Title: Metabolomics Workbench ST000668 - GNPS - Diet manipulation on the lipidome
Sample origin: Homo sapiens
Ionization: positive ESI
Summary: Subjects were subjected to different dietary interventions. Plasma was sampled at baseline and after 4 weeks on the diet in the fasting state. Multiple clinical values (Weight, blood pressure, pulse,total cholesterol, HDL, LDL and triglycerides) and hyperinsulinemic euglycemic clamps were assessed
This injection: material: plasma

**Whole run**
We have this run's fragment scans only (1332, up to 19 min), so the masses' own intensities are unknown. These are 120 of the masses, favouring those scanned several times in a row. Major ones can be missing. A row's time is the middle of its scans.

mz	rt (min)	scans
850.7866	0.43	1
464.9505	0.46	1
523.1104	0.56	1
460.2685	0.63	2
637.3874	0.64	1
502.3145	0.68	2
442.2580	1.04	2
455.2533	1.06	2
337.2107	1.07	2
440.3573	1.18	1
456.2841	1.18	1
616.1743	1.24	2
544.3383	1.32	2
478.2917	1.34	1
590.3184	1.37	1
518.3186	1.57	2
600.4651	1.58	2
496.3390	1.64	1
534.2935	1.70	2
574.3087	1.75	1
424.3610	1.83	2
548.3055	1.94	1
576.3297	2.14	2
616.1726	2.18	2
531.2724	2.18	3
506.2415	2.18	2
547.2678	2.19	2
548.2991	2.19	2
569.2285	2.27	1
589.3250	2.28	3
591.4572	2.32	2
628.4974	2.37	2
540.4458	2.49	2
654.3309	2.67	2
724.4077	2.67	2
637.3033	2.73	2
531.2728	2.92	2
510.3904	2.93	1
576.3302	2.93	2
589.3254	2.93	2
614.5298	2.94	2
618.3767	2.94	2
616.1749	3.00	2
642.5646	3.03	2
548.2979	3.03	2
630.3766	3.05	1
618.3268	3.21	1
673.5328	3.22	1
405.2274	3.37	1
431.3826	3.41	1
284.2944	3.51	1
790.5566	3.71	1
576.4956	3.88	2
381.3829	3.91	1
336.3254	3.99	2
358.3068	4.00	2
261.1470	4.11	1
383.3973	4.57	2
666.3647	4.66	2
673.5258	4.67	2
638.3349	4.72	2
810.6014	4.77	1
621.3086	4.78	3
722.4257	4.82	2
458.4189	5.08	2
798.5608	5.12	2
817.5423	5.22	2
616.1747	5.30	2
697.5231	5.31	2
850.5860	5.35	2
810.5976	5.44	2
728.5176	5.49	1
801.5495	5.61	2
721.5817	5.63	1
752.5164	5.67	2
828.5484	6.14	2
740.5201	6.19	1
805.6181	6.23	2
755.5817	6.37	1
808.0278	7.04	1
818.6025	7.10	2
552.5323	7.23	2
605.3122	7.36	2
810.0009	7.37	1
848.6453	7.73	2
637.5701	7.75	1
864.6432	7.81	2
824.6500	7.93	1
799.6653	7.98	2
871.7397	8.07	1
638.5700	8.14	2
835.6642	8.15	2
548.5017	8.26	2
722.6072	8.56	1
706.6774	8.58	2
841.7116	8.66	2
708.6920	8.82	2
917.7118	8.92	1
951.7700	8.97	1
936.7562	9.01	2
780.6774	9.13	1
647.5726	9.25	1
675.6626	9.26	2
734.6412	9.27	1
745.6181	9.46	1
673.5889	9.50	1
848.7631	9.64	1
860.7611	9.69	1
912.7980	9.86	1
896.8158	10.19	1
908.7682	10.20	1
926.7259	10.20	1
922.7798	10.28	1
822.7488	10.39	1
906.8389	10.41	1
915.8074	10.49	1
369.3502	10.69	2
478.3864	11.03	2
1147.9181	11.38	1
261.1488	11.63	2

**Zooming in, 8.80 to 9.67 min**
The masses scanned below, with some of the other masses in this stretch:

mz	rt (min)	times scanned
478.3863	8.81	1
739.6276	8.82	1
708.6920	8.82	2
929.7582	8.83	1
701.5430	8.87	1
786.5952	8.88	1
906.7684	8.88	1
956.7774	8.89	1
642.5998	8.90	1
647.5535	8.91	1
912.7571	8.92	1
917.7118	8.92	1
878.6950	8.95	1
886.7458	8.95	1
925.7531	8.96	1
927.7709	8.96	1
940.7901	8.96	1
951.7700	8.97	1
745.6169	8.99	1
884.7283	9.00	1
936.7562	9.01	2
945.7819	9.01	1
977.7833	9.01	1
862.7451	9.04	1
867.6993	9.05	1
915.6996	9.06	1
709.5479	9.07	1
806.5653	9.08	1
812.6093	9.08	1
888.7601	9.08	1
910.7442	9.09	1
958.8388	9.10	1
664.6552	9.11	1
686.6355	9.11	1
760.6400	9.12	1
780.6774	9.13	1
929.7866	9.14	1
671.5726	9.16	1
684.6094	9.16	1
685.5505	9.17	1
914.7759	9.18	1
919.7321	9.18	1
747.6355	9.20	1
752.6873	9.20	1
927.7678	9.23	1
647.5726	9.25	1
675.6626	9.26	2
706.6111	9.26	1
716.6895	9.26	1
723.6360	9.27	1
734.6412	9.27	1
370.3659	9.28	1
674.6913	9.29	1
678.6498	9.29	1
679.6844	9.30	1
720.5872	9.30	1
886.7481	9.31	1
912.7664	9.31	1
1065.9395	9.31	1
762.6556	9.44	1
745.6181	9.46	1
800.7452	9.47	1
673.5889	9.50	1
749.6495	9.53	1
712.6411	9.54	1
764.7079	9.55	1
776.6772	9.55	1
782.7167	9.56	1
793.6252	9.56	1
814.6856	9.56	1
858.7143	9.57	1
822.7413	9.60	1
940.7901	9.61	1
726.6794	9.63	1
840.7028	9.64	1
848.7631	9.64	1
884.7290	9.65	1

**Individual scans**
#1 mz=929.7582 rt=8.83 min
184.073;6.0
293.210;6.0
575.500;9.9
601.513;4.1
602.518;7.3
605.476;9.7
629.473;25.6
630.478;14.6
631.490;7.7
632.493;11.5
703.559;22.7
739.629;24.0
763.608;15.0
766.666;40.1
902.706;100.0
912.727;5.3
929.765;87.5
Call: Best ion formula, uncertain: C57H102NO8+. What was isolated is the M+1 isotope of that ion.

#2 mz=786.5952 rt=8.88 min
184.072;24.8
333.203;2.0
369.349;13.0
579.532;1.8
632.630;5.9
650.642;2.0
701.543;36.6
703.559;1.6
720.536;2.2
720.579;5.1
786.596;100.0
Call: Lipid: PC 36:2 (C44H84NO8P, [M+H]+).
Annotated peaks:
  m/z 184.072 C5H15NO4P+
  m/z 369.349 C27H45+
  m/z 579.532 C37H71O4+
  m/z 632.630 C42H82NO2+
  m/z 650.642 C42H84NO3+
  m/z 701.543 C40H78O7P+
  m/z 703.559 C40H80O7P+
  m/z 720.536 C42H75NO6P+
  m/z 786.596 precursor

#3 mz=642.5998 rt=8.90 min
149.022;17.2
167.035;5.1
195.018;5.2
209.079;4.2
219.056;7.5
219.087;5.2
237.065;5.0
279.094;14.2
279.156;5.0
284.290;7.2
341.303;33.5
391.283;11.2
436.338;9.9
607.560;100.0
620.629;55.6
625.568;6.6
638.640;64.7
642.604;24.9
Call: Fragments are those of a diacylglycerol. Mass fits DG 18:0_18:0, C39H76O5, as [M+NH4]+.
Annotated peaks:
  m/z 341.303 C21H41O3+
  m/z 642.604 precursor

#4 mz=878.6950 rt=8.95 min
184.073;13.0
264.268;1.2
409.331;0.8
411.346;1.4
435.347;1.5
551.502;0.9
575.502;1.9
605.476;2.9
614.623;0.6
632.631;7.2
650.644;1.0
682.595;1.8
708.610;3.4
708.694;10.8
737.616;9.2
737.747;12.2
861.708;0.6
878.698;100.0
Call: Lipid: PC O-44:5 (C52H96NO7P, [M+H]+). Only the total of carbons and double bonds is known.
Annotated peaks:
  m/z 184.073 C5H15NO4P+
  m/z 264.268 C18H34N+
  m/z 409.331 C25H45O4+
  m/z 411.346 C25H47O4+
  m/z 435.347 C27H47O4+
  m/z 551.502 C35H67O4+
  m/z 575.502 C37H67O4+
  m/z 614.623 C42H80NO+
  m/z 632.631 C42H82NO2+
  m/z 650.644 C42H84NO3+
  m/z 878.698 precursor

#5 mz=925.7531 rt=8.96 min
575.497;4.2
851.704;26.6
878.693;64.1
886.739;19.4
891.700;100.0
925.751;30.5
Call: Composition C57H101N2O7+; not identified further. This ion alone may not settle the call.

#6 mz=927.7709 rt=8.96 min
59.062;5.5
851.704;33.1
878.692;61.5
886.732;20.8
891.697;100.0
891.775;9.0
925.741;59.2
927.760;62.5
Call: Best ion formula, uncertain: C57H103N2O7+. This ion alone may not settle the call. Some main peaks are unassigned, so the spectrum may be mixed.

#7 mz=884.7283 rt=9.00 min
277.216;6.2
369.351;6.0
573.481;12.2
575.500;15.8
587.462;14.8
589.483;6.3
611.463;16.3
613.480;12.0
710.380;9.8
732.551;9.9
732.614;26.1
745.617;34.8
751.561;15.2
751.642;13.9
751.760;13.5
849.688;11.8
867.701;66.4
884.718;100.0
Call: Composition C55H98NO7+; not identified further. Likely class: Glycerolipids.
Annotated peaks:
  m/z 277.216 C18H29O2+
  m/z 369.351 C27H45+
  m/z 575.500 C37H67O4+
  m/z 587.462 C37H63O5+
  m/z 589.483 C37H65O5+
  m/z 611.463 C39H63O5+
  m/z 613.480 C39H65O5+
  m/z 732.614 C45H82NO6+
  m/z 745.617 C46H83NO6+•
  m/z 751.760 C52H97NO+•
  m/z 867.701 C55H95O7+

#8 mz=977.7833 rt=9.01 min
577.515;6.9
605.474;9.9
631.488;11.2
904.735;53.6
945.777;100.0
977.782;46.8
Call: Best ion formula, uncertain: C61H105N2O7+. This ion alone may not settle the call.

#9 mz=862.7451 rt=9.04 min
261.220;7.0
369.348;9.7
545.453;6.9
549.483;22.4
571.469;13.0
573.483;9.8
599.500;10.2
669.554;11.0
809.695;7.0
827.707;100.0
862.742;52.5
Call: Likely formula C53H96O7 ([M+NH4]+, ion C53H100NO7+).
Annotated peaks:
  m/z 261.220 C18H29O+
  m/z 545.453 C35H61O4+
  m/z 809.695 C53H93O5+
  m/z 827.707 C53H95O6+
  m/z 862.742 precursor

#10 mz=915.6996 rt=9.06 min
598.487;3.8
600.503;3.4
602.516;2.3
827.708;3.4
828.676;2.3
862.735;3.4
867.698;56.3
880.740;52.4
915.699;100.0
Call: Composition C57H96NaO7+; not identified further. This ion alone may not settle the call.

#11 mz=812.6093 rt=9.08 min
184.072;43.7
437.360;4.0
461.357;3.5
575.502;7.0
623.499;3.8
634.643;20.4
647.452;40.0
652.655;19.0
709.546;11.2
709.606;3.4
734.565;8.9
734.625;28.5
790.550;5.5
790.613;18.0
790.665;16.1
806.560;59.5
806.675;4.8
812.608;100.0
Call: phosphatidylcholine; PC 38:3; C46H86NO8P; [M+H]+.
Annotated peaks:
  m/z 184.072 C5H15NO4P+
  m/z 437.360 C27H49O4+
  m/z 575.502 C37H67O4+
  m/z 623.499 C34H72O7P+
  m/z 734.565 C40H81NO8P+
  m/z 812.608 precursor

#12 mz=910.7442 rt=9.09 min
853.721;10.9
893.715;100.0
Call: Composition C55H101NNaO7+; not identified further. This ion alone may not settle the call.
Annotated peaks:
  m/z 893.715 C55H98NaO7+

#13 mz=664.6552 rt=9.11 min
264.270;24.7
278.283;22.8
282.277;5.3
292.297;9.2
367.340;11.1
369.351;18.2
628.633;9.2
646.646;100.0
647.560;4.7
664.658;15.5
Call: Likely formula C43H85NO3 ([M+H]+, ion C43H86NO3+). Likely class: Sphingolipids.
Annotated peaks:
  m/z 264.270 C18H34N+
  m/z 278.283 C19H36N+
  m/z 282.277 C18H36NO+
  m/z 646.646 C43H84NO2+
  m/z 664.658 precursor

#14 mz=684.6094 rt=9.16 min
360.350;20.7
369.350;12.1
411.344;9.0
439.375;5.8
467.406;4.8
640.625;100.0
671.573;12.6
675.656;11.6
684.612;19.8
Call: Composition C41H82NO6+; not identified further. Likely class: Glycerolipids.
Annotated peaks:
  m/z 369.350 C27H45+
  m/z 411.344 C25H47O4+
  m/z 439.375 C27H51O4+
  m/z 467.406 C29H55O4+
  m/z 640.625 C40H82NO4+
  m/z 684.612 precursor

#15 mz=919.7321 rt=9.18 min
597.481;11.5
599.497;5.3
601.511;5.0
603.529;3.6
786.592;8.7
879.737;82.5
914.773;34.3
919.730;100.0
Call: Best ion formula, uncertain: C57H100NaO7+.
Annotated peaks:
  m/z 597.481 C37H66NaO4+
  m/z 599.497 C37H68NaO4+
  m/z 603.529 C37H72NaO4+
  m/z 919.730 precursor

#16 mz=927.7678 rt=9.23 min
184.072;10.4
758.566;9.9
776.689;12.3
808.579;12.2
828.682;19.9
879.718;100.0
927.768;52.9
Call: Best ion formula, uncertain: C57H103N2O7+. This ion alone may not settle the call.
Annotated peaks:
  m/z 776.689 C52H90NO3+
  m/z 828.682 C55H90NO4+
  m/z 879.718 C55H95N2O6+
  m/z 927.768 precursor

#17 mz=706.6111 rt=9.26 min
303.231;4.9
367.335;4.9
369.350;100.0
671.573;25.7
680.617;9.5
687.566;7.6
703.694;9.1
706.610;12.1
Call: Lipid CE 20:4;O (C47H76O3, [M+NH4]+); chains and positions are not fixed.
Annotated peaks:
  m/z 303.231 C20H31O2+
  m/z 367.335 C27H43+
  m/z 369.350 C27H45+
  m/z 671.573 C47H75O2+
  m/z 706.610 precursor

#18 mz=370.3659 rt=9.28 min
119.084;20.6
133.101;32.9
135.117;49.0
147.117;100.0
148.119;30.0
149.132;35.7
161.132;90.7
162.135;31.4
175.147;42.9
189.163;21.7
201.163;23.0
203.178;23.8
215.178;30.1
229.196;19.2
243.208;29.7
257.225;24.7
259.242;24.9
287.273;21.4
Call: Formula candidates: C23H48NO2+ 0.60. If right, neutral C23H47NO2, [M+H]+. If C23H48NO2+: peaks explained: 203.178 C15H23+, 189.163 C14H21+, 175.147 C13H19+, 161.132 C12H17+, 149.132 C11H17+, 147.117 C11H15+, 135.117 C10H15+, 133.101 C10H13+, 119.084 C9H11+.

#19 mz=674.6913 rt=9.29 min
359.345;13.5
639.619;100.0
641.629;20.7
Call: Likely inorganic or metal-containing ion.

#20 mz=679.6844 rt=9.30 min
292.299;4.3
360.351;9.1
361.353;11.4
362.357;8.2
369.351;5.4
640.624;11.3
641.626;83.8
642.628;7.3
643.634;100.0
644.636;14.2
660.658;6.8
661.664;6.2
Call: Likely inorganic or metal-containing ion.

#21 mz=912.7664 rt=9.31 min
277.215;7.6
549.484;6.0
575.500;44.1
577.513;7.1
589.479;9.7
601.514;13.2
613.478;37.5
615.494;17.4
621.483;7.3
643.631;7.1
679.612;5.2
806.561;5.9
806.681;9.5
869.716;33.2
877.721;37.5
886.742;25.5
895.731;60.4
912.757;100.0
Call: Composition C57H102NO7+; not identified further. Likely class: Glycerolipids.
Annotated peaks:
  m/z 277.215 C18H29O2+
  m/z 549.484 C35H65O4+
  m/z 575.500 C37H67O4+
  m/z 589.479 C37H65O5+
  m/z 601.514 C39H69O4+
  m/z 613.478 C39H65O5+
  m/z 615.494 C39H67O5+
  m/z 806.681 C49H92NO7+
  m/z 869.716 C55H97O7+
  m/z 877.721 C57H97O6+
  m/z 886.742 C55H100NO7+
  m/z 895.731 C57H99O7+
  m/z 912.757 precursor

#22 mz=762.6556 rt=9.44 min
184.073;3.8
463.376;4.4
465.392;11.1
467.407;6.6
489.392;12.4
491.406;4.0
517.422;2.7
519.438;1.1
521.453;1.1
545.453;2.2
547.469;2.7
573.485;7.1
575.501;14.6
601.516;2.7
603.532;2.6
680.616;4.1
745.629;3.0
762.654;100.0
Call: Composition C47H88NO6+; not identified further. Likely class: Glycerolipids.
Annotated peaks:
  m/z 463.376 C29H51O4+
  m/z 465.392 C29H53O4+
  m/z 467.407 C29H55O4+
  m/z 489.392 C31H53O4+
  m/z 491.406 C31H55O4+
  m/z 517.422 C33H57O4+
  m/z 519.438 C33H59O4+
  m/z 521.453 C33H61O4+
  m/z 545.453 C35H61O4+
  m/z 547.469 C35H63O4+
  m/z 573.485 C37H65O4+
  m/z 575.501 C37H67O4+
  m/z 601.516 C39H69O4+
  m/z 603.532 C39H71O4+
  m/z 680.616 C42H82NO5+
  m/z 745.629 C47H85O6+
  m/z 762.654 precursor

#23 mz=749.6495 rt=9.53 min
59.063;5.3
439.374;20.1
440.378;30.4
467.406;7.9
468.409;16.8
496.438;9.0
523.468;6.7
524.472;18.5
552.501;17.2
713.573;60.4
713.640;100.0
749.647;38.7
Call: Best ion formula, uncertain: C49H85N2O3+. This ion alone may not settle the call.

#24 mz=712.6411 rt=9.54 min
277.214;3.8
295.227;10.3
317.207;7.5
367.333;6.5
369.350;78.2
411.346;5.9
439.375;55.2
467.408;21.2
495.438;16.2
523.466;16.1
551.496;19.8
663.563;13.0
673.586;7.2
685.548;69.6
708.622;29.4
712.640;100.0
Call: [M+NH4]+ of TG 40:0, C43H82O6 (rule-based lipid annotation).
Annotated peaks:
  m/z 277.214 C18H29O2+
  m/z 295.227 C18H31O3+
  m/z 367.333 C27H43+
  m/z 369.350 C27H45+
  m/z 411.346 C25H47O4+
  m/z 439.375 C27H51O4+
  m/z 467.408 C29H55O4+
  m/z 495.438 C31H59O4+
  m/z 712.640 precursor

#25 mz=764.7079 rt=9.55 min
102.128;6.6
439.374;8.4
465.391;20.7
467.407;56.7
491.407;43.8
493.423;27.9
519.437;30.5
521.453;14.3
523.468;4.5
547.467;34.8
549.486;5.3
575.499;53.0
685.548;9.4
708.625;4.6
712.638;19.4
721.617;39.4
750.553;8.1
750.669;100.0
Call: Best ion formula, uncertain: C48H94NO5+. This ion alone may not settle the call.

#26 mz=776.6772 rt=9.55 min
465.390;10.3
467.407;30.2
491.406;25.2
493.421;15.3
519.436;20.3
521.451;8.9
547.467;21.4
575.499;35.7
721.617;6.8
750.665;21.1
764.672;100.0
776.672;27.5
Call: Composition C48H90NO6+; not identified further. Likely class: Glycerolipids.
Annotated peaks:
  m/z 465.390 C29H53O4+
  m/z 467.407 C29H55O4+
  m/z 491.406 C31H55O4+
  m/z 493.421 C31H57O4+
  m/z 547.467 C35H63O4+
  m/z 575.499 C37H67O4+
  m/z 776.672 precursor

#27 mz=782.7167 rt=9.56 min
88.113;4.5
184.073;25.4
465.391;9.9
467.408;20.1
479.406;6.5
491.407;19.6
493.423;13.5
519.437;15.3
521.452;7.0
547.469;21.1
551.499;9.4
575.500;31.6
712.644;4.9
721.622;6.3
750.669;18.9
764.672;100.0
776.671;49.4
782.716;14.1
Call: [M+NH4]+ of TG 45:0, C48H92O6 (rule-based lipid annotation). Sum composition; the individual chains are not resolved.
Annotated peaks:
  m/z 467.408 C29H55O4+
  m/z 551.499 C35H67O4+
  m/z 712.644 C43H86NO6+
  m/z 782.716 precursor

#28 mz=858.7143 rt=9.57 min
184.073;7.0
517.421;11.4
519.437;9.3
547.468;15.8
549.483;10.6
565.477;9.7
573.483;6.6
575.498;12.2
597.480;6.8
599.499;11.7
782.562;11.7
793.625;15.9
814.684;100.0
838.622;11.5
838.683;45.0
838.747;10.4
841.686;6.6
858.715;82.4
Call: Best ion formula, uncertain: C53H96NO7+. This ion alone may not settle the call.

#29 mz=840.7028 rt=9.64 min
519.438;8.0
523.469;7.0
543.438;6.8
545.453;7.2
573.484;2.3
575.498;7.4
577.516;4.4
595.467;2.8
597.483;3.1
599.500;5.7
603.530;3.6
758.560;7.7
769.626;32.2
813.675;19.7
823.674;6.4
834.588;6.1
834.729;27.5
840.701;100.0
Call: Lipid: TG 50:6 (C53H90O6, [M+NH4]+).
Annotated peaks:
  m/z 519.438 C33H59O4+
  m/z 523.469 C33H63O4+
  m/z 543.438 C35H59O4+
  m/z 545.453 C35H61O4+
  m/z 573.484 C37H65O4+
  m/z 577.516 C37H69O4+
  m/z 595.467 C39H63O4+
  m/z 597.483 C39H65O4+
  m/z 599.500 C39H67O4+
  m/z 603.530 C39H71O4+
  m/z 840.701 precursor

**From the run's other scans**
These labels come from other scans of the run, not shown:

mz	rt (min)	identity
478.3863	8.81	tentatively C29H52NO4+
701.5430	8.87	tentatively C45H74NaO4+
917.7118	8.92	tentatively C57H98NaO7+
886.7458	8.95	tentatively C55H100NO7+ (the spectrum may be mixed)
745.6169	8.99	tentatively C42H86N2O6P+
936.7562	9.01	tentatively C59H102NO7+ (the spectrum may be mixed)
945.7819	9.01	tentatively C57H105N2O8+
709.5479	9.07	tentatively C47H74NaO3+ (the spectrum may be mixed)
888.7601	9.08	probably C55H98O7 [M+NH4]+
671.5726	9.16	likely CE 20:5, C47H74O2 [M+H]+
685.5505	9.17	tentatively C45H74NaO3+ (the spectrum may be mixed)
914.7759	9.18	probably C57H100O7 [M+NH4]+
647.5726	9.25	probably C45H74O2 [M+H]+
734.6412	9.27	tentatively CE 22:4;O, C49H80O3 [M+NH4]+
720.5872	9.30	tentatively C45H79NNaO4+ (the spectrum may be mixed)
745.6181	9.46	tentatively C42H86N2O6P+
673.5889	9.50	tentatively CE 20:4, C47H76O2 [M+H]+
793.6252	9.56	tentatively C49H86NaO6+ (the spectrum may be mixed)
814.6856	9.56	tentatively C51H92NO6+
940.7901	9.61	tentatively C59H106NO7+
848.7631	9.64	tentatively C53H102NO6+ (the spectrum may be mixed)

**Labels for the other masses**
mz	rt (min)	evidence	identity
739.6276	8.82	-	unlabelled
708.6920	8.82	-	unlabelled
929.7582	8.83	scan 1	perhaps an isotope peak of C57H102NO8+
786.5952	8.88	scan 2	PC 36:2, C44H84NO8P [M+H]+
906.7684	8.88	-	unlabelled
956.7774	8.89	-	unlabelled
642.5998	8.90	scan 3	DG 18:0_18:0, C39H76O5 [M+NH4]+
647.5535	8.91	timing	probably [M+Na]+ of the molecule that gives 642.5998 (DG 18:0_18:0)
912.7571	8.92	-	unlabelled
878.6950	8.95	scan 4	PC O-44:5, C52H96NO7P [M+H]+
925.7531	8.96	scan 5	probably C57H101N2O7+
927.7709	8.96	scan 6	tentatively C57H103N2O7+ (the spectrum may be mixed)
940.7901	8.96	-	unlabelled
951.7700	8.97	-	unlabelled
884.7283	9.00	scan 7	C55H98NO7+
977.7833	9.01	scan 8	tentatively C61H105N2O7+
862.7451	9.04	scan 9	probably C53H96O7 [M+NH4]+
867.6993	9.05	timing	probably [M+Na]+ of the molecule that gives 862.7451 (C53H96O7)
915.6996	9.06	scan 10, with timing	probably C57H96NaO7+, though it may just be [M+2Na-H]+ of the molecule that gives 888.7601 (C55H98O7)
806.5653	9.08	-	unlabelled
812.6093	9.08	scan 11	PC 38:3, C46H86NO8P [M+H]+
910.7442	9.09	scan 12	probably C55H101NNaO7+
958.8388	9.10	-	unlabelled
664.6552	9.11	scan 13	probably C43H85NO3 [M+H]+
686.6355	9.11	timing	probably [M+Na]+ of the molecule that gives 664.6552 (C43H85NO3)
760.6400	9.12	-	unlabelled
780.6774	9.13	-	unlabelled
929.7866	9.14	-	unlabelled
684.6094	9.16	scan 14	C41H82NO6+
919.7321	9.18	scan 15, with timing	probably [M+Na]+ of the molecule that gives 914.7759 (C57H100O7)
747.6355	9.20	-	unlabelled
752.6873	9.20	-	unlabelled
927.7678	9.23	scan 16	tentatively C57H103N2O7+
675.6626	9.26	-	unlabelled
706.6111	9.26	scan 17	CE 20:4;O, C47H76O3 [M+NH4]+
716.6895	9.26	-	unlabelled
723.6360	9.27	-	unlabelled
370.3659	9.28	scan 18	unlabelled
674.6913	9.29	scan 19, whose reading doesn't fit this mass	unlabelled
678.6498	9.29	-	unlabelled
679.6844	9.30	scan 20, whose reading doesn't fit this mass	unlabelled
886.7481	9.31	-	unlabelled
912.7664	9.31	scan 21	C57H102NO7+
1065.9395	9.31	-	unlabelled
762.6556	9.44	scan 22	C47H88NO6+
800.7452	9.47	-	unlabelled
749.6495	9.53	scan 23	tentatively C49H85N2O3+
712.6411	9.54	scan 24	TG 40:0, C43H82O6 [M+NH4]+
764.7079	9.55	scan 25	tentatively C48H94NO5+
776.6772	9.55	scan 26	C48H90NO6+
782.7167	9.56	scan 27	TG 45:0, C48H92O6 [M+NH4]+
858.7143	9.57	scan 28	tentatively C53H96NO7+
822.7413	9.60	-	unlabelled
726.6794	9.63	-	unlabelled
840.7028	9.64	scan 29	TG 50:6, C53H90O6 [M+NH4]+
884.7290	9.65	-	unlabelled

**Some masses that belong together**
- At 8.90 min, 2 masses probably come from one molecule, DG 18:0_18:0 (C39H76O5): 642.5998 [M+NH4]+ and 647.5535 [M+Na]+.
- At 9.04 min, 2 masses probably come from one molecule, C53H96O7: 862.7451 [M+NH4]+ and 867.6993 [M+Na]+.
- At 9.11 min, 2 masses probably come from one molecule, C43H85NO3: 664.6552 [M+H]+ and 686.6355 [M+Na]+.
- At 9.18 min, 2 masses probably come from one molecule, C57H100O7: 914.7759 [M+NH4]+ and 919.7321 [M+Na]+.